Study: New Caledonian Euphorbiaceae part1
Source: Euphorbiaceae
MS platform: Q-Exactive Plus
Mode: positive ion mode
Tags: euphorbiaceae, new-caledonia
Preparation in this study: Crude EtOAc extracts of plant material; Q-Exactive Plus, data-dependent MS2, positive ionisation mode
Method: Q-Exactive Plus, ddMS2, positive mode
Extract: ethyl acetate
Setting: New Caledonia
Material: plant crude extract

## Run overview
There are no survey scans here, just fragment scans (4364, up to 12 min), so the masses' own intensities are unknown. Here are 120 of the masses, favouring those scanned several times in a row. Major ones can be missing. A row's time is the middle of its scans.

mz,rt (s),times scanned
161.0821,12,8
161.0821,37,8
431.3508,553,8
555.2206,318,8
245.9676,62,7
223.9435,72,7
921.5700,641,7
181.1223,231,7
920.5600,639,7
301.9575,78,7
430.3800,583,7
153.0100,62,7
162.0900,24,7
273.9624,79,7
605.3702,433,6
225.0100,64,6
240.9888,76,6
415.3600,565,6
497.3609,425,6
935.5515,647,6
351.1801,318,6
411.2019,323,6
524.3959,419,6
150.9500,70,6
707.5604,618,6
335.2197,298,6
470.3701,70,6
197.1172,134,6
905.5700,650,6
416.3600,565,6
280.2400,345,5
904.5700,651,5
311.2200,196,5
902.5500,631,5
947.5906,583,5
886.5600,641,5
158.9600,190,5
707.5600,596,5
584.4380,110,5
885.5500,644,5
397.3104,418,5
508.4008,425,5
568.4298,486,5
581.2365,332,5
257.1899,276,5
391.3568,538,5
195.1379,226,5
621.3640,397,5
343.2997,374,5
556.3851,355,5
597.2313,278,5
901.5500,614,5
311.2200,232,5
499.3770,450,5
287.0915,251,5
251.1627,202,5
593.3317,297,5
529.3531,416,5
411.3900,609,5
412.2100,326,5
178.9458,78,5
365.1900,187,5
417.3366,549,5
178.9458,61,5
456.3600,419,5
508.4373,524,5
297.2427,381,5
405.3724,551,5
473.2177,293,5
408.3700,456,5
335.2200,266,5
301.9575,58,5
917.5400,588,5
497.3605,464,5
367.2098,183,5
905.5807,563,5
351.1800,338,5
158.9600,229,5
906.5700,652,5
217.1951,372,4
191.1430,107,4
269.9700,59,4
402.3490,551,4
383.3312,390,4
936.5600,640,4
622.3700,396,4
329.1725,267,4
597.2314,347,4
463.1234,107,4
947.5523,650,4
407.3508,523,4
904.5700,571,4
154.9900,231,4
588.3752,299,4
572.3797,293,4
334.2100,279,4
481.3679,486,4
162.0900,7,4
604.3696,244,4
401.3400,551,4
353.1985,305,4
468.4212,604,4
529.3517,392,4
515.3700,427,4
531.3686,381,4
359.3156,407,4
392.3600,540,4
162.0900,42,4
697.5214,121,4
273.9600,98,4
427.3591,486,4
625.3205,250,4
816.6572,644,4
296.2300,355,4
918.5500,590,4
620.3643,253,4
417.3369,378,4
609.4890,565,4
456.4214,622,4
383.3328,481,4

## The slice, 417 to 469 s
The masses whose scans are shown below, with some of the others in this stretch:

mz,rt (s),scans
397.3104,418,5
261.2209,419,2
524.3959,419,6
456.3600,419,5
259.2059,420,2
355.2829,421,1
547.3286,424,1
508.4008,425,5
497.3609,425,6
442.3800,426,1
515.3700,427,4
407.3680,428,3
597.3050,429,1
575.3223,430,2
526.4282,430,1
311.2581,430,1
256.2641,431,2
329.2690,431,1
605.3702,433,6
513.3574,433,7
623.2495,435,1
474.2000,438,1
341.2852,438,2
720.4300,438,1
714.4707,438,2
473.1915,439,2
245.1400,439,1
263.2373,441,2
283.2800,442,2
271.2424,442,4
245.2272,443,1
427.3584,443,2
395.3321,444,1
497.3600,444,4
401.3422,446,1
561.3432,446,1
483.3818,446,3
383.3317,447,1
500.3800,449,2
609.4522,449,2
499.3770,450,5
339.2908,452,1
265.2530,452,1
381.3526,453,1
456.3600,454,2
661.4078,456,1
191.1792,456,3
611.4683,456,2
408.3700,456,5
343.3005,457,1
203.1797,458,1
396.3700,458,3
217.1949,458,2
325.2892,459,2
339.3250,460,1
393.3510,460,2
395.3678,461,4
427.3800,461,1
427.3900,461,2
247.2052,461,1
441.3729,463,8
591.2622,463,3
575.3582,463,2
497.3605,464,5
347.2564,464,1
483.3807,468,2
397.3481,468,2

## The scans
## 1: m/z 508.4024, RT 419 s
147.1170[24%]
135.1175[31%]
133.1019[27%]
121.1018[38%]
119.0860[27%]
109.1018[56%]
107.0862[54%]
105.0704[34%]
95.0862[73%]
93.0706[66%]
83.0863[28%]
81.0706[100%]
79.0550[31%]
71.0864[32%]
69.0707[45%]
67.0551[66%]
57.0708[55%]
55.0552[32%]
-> By mass alone: 119.0860 C9H11+, 109.1018 C8H13+, 107.0862 C8H11+, 105.0704 C8H9+, 95.0862 C7H11+, 93.0706 C7H9+, 83.0863 C6H11+, 81.0706 C6H9+, 79.0550 C6H7+, 71.0864 C5H11+, 69.0707 C5H9+, 67.0551 C5H7+, 57.0708 C4H9+, 55.0552 C4H7+. Formula: undetermined. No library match.

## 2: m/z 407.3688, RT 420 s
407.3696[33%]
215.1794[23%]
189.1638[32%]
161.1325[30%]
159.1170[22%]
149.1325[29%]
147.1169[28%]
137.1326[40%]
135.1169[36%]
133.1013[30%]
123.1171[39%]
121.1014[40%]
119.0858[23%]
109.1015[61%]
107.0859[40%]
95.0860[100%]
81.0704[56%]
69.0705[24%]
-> By mass alone: 161.1325 C12H17+, 149.1325 C11H17+, 137.1326 C10H17+, 123.1171 C9H15+, 119.0858 C9H11+, 109.1015 C8H13+, 107.0859 C8H11+, 95.0860 C7H11+, 81.0704 C6H9+, 69.0705 C5H9+. Formula: undetermined. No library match.

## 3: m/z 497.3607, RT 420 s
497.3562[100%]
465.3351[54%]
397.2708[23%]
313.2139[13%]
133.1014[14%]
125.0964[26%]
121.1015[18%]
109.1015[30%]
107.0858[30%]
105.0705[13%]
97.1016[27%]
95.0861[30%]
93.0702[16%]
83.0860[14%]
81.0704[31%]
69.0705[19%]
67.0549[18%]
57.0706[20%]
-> By mass alone: 109.1015 C8H13+, 107.0858 C8H11+, 105.0705 C8H9+, 97.1016 C7H13+, 95.0861 C7H11+, 93.0702 C7H9+, 83.0860 C6H11+, 81.0704 C6H9+, 69.0705 C5H9+, 67.0549 C5H7+, 57.0706 C4H9+. Formula: undetermined. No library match.

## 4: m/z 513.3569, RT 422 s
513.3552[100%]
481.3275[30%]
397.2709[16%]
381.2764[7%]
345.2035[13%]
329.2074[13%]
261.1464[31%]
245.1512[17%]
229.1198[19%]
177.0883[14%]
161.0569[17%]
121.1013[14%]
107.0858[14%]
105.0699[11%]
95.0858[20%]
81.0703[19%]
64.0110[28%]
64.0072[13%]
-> By mass alone: 107.0858 C8H11+, 105.0699 C8H9+, 95.0858 C7H11+, 81.0703 C6H9+. Formula: undetermined. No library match.

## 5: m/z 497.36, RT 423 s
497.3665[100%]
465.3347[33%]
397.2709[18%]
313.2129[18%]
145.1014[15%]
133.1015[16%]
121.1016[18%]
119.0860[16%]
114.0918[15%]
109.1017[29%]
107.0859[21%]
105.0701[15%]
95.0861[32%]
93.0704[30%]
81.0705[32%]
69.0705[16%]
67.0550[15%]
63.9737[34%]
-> By mass alone: 119.0860 C9H11+, 109.1017 C8H13+, 107.0859 C8H11+, 105.0701 C8H9+, 95.0861 C7H11+, 93.0704 C7H9+, 81.0705 C6H9+, 69.0705 C5H9+, 67.0550 C5H7+. Formula: undetermined. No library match.

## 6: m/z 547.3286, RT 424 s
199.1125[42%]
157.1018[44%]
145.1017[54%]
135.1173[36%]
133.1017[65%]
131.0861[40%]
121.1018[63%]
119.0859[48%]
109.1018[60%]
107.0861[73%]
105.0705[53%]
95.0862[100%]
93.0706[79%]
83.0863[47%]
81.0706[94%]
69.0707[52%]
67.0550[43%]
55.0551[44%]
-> By mass alone: 157.1018 C12H13+, 131.0861 C10H11+, 119.0859 C9H11+, 109.1018 C8H13+, 107.0861 C8H11+, 105.0705 C8H9+, 95.0862 C7H11+, 93.0706 C7H9+, 83.0863 C6H11+, 81.0706 C6H9+, 69.0707 C5H9+, 67.0550 C5H7+, 55.0551 C4H7+. Formula: undetermined. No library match.

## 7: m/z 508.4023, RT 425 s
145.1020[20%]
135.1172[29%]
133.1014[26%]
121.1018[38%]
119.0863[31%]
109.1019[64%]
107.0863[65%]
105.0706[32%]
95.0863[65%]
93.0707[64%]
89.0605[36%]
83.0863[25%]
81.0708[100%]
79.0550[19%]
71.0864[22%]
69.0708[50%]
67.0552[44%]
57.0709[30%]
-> By mass alone: 119.0863 C9H11+, 109.1019 C8H13+, 107.0863 C8H11+, 105.0706 C8H9+, 95.0863 C7H11+, 93.0707 C7H9+, 89.0605 C4H9O2+, 83.0863 C6H11+, 81.0708 C6H9+, 79.0550 C6H7+, 71.0864 C5H11+, 69.0708 C5H9+, 67.0552 C5H7+, 57.0709 C4H9+. Often a marker: 89.0605 (polyethylene glycol unit); isomers are possible. Formula: undetermined. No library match.

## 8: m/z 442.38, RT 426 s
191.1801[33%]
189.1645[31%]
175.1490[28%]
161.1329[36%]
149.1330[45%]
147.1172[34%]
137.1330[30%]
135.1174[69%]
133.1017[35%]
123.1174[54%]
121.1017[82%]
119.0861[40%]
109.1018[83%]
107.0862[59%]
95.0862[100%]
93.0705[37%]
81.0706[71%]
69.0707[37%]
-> By mass alone: 161.1329 C12H17+, 149.1330 C11H17+, 137.1330 C10H17+, 123.1174 C9H15+, 119.0861 C9H11+, 109.1018 C8H13+, 107.0862 C8H11+, 95.0862 C7H11+, 93.0705 C7H9+, 81.0706 C6H9+, 69.0707 C5H9+. Formula: undetermined. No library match.

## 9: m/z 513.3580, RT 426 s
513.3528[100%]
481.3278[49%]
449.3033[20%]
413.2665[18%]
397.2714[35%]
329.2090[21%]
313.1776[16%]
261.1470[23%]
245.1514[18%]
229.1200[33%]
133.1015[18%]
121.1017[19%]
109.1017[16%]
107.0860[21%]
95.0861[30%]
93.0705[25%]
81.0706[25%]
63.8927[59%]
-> By mass alone: 109.1017 C8H13+, 107.0860 C8H11+, 95.0861 C7H11+, 93.0705 C7H9+, 81.0706 C6H9+. Formula: undetermined. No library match.

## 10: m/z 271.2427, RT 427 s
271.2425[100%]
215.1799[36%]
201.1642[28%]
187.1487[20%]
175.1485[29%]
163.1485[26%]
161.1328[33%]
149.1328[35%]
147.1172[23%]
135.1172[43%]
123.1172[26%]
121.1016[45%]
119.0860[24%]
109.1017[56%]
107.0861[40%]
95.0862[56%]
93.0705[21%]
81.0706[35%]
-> By mass alone: 163.1485 C12H19+, 161.1328 C12H17+, 149.1328 C11H17+, 123.1172 C9H15+, 119.0860 C9H11+, 109.1017 C8H13+, 107.0861 C8H11+, 95.0862 C7H11+, 93.0705 C7H9+, 81.0706 C6H9+. Formula: undetermined. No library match.

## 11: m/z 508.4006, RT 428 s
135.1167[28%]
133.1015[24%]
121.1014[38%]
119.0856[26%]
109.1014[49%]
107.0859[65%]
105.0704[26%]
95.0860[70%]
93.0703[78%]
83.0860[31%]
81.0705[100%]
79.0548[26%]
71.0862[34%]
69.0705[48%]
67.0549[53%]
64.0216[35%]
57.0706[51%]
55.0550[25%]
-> By mass alone: 119.0856 C9H11+, 109.1014 C8H13+, 107.0859 C8H11+, 105.0704 C8H9+, 95.0860 C7H11+, 93.0703 C7H9+, 83.0860 C6H11+, 81.0705 C6H9+, 79.0548 C6H7+, 71.0862 C5H11+, 69.0705 C5H9+, 67.0549 C5H7+, 57.0706 C4H9+, 55.0550 C4H7+. Formula: undetermined. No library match.

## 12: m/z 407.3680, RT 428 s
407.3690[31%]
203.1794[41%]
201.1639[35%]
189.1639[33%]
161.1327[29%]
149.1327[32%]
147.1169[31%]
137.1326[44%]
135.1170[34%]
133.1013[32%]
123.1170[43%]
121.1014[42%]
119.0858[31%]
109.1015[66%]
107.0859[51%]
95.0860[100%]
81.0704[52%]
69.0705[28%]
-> By mass alone: 161.1327 C12H17+, 149.1327 C11H17+, 137.1326 C10H17+, 123.1170 C9H15+, 119.0858 C9H11+, 109.1015 C8H13+, 107.0859 C8H11+, 95.0860 C7H11+, 81.0704 C6H9+, 69.0705 C5H9+. Formula: undetermined. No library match.

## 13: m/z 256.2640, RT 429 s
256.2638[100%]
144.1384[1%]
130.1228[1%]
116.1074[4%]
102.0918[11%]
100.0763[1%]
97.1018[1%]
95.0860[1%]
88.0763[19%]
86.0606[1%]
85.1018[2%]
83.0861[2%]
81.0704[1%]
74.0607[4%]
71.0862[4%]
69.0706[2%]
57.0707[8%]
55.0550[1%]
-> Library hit: Palmitamide; C16H33NO; [M+H]+; C(CCCCCC)CCCCCCCCC(N)=O. The spectrum does not place double bonds or branches. Compound class: Lipids and lipid-like molecules > Fatty Acyls.
Assigned peaks:
- 256.2638 C16H34NO+ precursor
- 144.1384 C8H18NO+
- 130.1228 C7H16NO+
- 116.1074 C6H14NO+
- 102.0918 C5H12NO+
- 100.0763 C5H10NO+
- 97.1018 C7H13+
- 95.0860 C7H11+
- 88.0763 C4H10NO+
- 86.0606 C4H8NO+
- 85.1018 C6H13+
- 83.0861 C6H11+
- 81.0704 C6H9+
- 74.0607 C3H8NO+
- 71.0862 C5H11+
- 69.0706 C5H9+
- 57.0707 C4H9+
- 55.0550 C4H7+

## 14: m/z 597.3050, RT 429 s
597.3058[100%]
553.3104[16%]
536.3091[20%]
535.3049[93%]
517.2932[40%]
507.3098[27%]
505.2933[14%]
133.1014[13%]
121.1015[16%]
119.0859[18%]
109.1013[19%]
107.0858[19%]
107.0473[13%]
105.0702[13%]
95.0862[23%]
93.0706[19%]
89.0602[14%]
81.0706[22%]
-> By mass alone: 119.0859 C9H11+, 109.1013 C8H13+, 107.0858 C8H11+, 105.0702 C8H9+, 95.0862 C7H11+, 93.0706 C7H9+, 89.0602 C4H9O2+, 81.0706 C6H9+. Often a marker: 89.0602 (polyethylene glycol unit); isomers are possible. Formula: undetermined. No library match.

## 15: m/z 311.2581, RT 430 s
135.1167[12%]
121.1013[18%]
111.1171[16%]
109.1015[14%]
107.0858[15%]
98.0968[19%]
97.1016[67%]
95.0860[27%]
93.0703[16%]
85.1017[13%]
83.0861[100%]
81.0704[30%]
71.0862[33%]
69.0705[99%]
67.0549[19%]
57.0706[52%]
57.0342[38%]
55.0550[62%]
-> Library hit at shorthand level: MG 16:1 | C19H36O4 | [M+H-H2O]+. (monoacylglycerol).
Assigned peaks:
- 111.1171 C8H15+
- 109.1015 C8H13+
- 107.0858 C8H11+
- 97.1016 C7H13+
- 95.0860 C7H11+
- 93.0703 C7H9+
- 85.1017 C6H13+
- 83.0861 C6H11+
- 81.0704 C6H9+
- 71.0862 C5H11+
- 69.0705 C5H9+
- 67.0549 C5H7+
- 57.0706 C4H9+
- 57.0342 C3H5O+
- 55.0550 C4H7+

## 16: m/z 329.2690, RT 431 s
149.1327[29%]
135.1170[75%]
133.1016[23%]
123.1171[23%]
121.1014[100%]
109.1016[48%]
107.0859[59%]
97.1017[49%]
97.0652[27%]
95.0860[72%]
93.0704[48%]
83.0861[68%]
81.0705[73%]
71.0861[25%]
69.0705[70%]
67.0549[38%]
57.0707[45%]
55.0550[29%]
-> Comes out with scan 15, and together they fit one molecule, C19H36O4, as [M+H-H2O]+ there and [M+H]+ here. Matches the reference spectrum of MG 16:1: C19H36O4, ion [M+H]+.
Assigned peaks:
- 149.1327 C11H17+
- 123.1171 C9H15+
- 109.1016 C8H13+
- 107.0859 C8H11+
- 97.1017 C7H13+
- 97.0652 C6H9O+
- 95.0860 C7H11+
- 93.0704 C7H9+
- 83.0861 C6H11+
- 81.0705 C6H9+
- 71.0861 C5H11+
- 69.0705 C5H9+
- 67.0549 C5H7+
- 57.0707 C4H9+
- 55.0550 C4H7+

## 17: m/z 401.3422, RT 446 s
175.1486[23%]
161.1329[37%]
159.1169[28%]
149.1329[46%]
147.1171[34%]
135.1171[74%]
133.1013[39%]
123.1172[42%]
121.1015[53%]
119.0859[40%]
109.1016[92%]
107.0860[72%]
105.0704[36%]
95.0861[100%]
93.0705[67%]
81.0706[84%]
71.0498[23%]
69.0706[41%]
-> [M+H]+ of C27H44O2. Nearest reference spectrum 7-Oxocholesterol, C1CC2(C)C(=CC(=O)C3C2CCC2(C)C(C(C)CCCC(C)C)CCC32)CC1O; the fit is partial, so an isomer is as likely. The isomer 24-oxocholesterol (LMST01010133) (CC(C)C(=O)CCC(C)C1CCC2C3CC=C4CC(O)CCC4(C)C3CCC12C) fits about as well. Class: Steroids and steroid derivatives.
Assigned peaks:
- 149.1329 C11H17+
- 123.1172 C9H15+
- 119.0859 C9H11+
- 109.1016 C8H13+
- 107.0860 C8H11+
- 105.0704 C8H9+
- 95.0861 C7H11+
- 93.0705 C7H9+
- 81.0706 C6H9+
- 69.0706 C5H9+

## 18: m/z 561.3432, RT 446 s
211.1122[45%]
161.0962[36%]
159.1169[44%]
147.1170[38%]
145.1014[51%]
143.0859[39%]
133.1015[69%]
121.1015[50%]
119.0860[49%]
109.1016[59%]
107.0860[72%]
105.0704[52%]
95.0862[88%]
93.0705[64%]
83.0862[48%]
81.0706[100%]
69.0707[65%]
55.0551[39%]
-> By mass alone: 143.0859 C11H11+, 119.0860 C9H11+, 109.1016 C8H13+, 107.0860 C8H11+, 105.0704 C8H9+, 95.0862 C7H11+, 93.0705 C7H9+, 83.0862 C6H11+, 81.0706 C6H9+, 69.0707 C5H9+, 55.0551 C4H7+. Formula: undetermined. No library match.

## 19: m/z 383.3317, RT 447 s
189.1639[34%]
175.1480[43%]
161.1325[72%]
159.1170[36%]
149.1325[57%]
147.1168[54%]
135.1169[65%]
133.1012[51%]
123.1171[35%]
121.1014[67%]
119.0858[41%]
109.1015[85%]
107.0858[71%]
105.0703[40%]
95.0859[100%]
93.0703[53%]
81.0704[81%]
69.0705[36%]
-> Comes out with scan 17, and together they fit one molecule, C27H44O2, as [M+H]+ there and [M+H-H2O]+ here. From this scan alone: Level 2: 24-oxocholesterol (LMST01010133) | C27H44O2 | [M+H-H2O]+ | C1C=C2CC(O)CCC2(C)C2CCC3(C)C(C(C)CCC(=O)C(C)C)CCC3C12. Belongs to Lipids and lipid-like molecules / Steroids and steroid derivatives.
Assigned peaks:
- 189.1639 C14H21+
- 175.1480 C13H19+
- 161.1325 C12H17+
- 149.1325 C11H17+
- 123.1171 C9H15+
- 119.0858 C9H11+
- 109.1015 C8H13+
- 107.0858 C8H11+
- 105.0703 C8H9+
- 95.0859 C7H11+
- 93.0703 C7H9+
- 81.0704 C6H9+
- 69.0705 C5H9+

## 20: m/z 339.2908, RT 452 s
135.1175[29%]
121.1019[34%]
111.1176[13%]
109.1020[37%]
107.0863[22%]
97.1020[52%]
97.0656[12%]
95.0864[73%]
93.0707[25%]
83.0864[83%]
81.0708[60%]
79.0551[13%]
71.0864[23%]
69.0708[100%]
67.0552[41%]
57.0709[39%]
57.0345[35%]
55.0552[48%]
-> MG 18:1, C21H40O4, [M+H-H2O]+ (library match).
Assigned peaks:
- 111.1176 C8H15+
- 109.1020 C8H13+
- 107.0863 C8H11+
- 97.1020 C7H13+
- 97.0656 C6H9O+
- 95.0864 C7H11+
- 93.0707 C7H9+
- 83.0864 C6H11+
- 81.0708 C6H9+
- 79.0551 C6H7+
- 71.0864 C5H11+
- 69.0708 C5H9+
- 67.0552 C5H7+
- 57.0709 C4H9+
- 57.0345 C3H5O+
- 55.0552 C4H7+

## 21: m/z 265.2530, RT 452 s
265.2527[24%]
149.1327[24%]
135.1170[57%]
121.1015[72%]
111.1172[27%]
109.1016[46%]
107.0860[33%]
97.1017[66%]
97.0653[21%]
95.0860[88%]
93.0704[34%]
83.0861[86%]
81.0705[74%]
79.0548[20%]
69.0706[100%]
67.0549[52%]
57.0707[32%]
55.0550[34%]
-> C18H34O2, seen as [M+H-H2O]+: FA 18:1.
Assigned peaks:
- 265.2527 C18H33O+ precursor
- 149.1327 C11H17+
- 111.1172 C8H15+
- 109.1016 C8H13+
- 107.0860 C8H11+
- 97.1017 C7H13+
- 97.0653 C6H9O+
- 95.0860 C7H11+
- 93.0704 C7H9+
- 83.0861 C6H11+
- 81.0705 C6H9+
- 79.0548 C6H7+
- 69.0706 C5H9+
- 67.0549 C5H7+
- 57.0707 C4H9+
- 55.0550 C4H7+

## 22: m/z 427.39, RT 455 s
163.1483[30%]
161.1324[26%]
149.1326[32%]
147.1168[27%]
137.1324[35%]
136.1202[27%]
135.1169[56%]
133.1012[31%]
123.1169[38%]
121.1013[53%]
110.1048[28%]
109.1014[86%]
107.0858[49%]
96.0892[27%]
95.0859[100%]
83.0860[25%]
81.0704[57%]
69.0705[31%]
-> C30H50O, [M+H]+: lanosterol or an isomer (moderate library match). CC(C)=CCCC(C)C1CCC2(C)C3=C(CCC12C)C1(C)CCC(O)C(C)(C)C1CC3.
Assigned peaks:
- 161.1324 C12H17+
- 149.1326 C11H17+
- 123.1169 C9H15+
- 109.1014 C8H13+
- 107.0858 C8H11+
- 95.0859 C7H11+
- 81.0704 C6H9+
- 69.0705 C5H9+

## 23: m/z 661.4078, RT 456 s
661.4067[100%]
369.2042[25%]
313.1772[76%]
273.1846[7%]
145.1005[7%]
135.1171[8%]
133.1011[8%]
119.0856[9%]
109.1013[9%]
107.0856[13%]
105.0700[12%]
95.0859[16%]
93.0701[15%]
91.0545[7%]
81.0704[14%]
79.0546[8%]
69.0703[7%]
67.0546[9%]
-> By mass alone: 119.0856 C9H11+, 109.1013 C8H13+, 107.0856 C8H11+, 105.0700 C8H9+, 95.0859 C7H11+, 93.0701 C7H9+, 91.0545 C7H7+, 81.0704 C6H9+, 79.0546 C6H7+, 69.0703 C5H9+, 67.0546 C5H7+. Formula: undetermined. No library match.

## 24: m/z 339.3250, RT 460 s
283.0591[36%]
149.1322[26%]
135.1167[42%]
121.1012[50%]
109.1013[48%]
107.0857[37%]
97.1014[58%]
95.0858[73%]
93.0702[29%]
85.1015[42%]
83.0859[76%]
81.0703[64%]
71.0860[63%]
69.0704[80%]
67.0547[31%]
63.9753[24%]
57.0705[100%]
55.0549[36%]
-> [M+H]+ of FA 22:1, C22H42O2; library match, given at the level the spectrum supports.
Assigned peaks:
- 149.1322 C11H17+
- 109.1013 C8H13+
- 107.0857 C8H11+
- 97.1014 C7H13+
- 95.0858 C7H11+
- 93.0702 C7H9+
- 85.1015 C6H13+
- 83.0859 C6H11+
- 81.0703 C6H9+
- 71.0860 C5H11+
- 69.0704 C5H9+
- 67.0547 C5H7+
- 57.0705 C4H9+
- 55.0549 C4H7+

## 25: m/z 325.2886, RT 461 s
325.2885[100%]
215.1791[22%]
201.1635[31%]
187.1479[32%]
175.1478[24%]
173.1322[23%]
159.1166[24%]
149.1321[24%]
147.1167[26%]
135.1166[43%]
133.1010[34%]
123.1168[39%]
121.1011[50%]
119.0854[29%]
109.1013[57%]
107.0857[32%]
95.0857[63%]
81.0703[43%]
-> By mass alone: 123.1168 C9H15+, 119.0854 C9H11+, 109.1013 C8H13+, 107.0857 C8H11+, 95.0857 C7H11+, 81.0703 C6H9+. Formula: undetermined. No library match.

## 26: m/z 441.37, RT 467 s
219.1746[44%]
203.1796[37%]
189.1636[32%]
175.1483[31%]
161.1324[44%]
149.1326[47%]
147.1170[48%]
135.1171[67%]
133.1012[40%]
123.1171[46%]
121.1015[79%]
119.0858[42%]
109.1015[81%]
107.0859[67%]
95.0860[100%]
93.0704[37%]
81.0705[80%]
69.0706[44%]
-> [M+H]+, C30H48O2, CC(C)(O)C1CCC2(C)C1CCC1(C)C2CCC2C3(C)C(=O)C=CC(C)(C)C3CCC21C, 22-Hydoxy-2-hopen-1-one [level 2].
Assigned peaks:
- 219.1746 C15H23O+
- 203.1796 C15H23+
- 189.1636 C14H21+
- 175.1483 C13H19+
- 161.1324 C12H17+
- 149.1326 C11H17+
- 123.1171 C9H15+
- 119.0858 C9H11+
- 109.1015 C8H13+
- 107.0859 C8H11+
- 95.0860 C7H11+
- 93.0704 C7H9+
- 81.0705 C6H9+
- 69.0706 C5H9+

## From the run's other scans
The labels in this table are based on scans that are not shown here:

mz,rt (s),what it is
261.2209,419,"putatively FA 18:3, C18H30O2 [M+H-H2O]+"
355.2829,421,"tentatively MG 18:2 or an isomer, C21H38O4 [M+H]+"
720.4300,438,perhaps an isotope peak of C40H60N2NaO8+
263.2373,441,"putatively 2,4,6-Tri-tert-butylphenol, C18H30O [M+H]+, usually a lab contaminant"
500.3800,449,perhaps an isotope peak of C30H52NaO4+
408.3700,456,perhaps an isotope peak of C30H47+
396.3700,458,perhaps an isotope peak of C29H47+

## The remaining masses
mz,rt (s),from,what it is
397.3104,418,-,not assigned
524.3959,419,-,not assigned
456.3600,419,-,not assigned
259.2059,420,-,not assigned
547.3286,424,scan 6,not assigned
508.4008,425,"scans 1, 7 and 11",not assigned
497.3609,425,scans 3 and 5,not assigned
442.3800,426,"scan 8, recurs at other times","not assigned (perhaps background, or a peak's tail)"
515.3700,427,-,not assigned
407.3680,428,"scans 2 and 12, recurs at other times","not assigned (perhaps background, or a peak's tail)"
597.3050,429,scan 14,not assigned
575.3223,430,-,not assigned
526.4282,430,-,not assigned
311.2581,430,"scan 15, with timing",probably [M+H-H2O]+ of the molecule that gives 329.2690 (putatively MG 16:1)
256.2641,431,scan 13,"putatively Palmitamide or an isomer, C16H33NO [M+H]+, usually a lab contaminant"
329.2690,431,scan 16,"putatively MG 16:1, C19H36O4 [M+H]+"
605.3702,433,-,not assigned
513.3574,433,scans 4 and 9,not assigned
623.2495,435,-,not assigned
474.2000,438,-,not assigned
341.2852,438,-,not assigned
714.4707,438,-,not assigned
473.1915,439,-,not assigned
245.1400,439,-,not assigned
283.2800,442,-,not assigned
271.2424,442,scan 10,not assigned
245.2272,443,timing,"probably [M+H-H2O]+ of the molecule that gives 263.2373 (putatively 2,4,6-Tri-tert-butylphenol), usually a lab contaminant"
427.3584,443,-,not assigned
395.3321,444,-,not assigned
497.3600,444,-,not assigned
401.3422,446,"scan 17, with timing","tentatively 7-Oxocholesterol or an isomer, C27H44O2 [M+H]+, though it may just be [M+H]+ of the molecule that gives 383.3317 (putatively 24-oxocholesterol (LMST01010133))"
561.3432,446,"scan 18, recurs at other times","not assigned (perhaps background, or a peak's tail)"
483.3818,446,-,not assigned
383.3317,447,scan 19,"putatively 24-oxocholesterol (LMST01010133), C27H44O2 [M+H-H2O]+"
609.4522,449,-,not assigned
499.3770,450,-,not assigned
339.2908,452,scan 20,"putatively MG 18:1, C21H40O4 [M+H-H2O]+"
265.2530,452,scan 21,"putatively FA 18:1, C18H34O2 [M+H-H2O]+"
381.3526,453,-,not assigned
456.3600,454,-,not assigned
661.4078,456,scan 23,not assigned
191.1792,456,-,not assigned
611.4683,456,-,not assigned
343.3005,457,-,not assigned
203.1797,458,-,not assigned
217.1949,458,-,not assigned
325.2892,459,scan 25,not assigned
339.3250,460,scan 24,"putatively FA 22:1, C22H42O2 [M+H]+"
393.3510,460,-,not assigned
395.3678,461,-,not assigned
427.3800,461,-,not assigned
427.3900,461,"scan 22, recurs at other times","tentatively lanosterol or an isomer, C30H50O [M+H]+ (perhaps background, or a peak's tail)"
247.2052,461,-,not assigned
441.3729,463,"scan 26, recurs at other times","putatively 22-Hydoxy-2-hopen-1-one, C30H48O2 [M+H]+ (perhaps background, or a peak's tail)"
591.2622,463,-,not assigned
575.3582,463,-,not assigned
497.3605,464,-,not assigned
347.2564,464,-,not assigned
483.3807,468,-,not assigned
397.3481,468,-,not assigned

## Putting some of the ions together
- At 431 s, 2 masses probably come from one molecule, putatively MG 16:1 (C19H36O4): 329.2690 [M+H]+ and 311.2581 [M+H-H2O]+.
- At 441 s, 2 masses probably come from one molecule, putatively 2,4,6-Tri-tert-butylphenol (C18H30O), usually a lab contaminant: 263.2373 [M+H]+ and 245.2272 [M+H-H2O]+.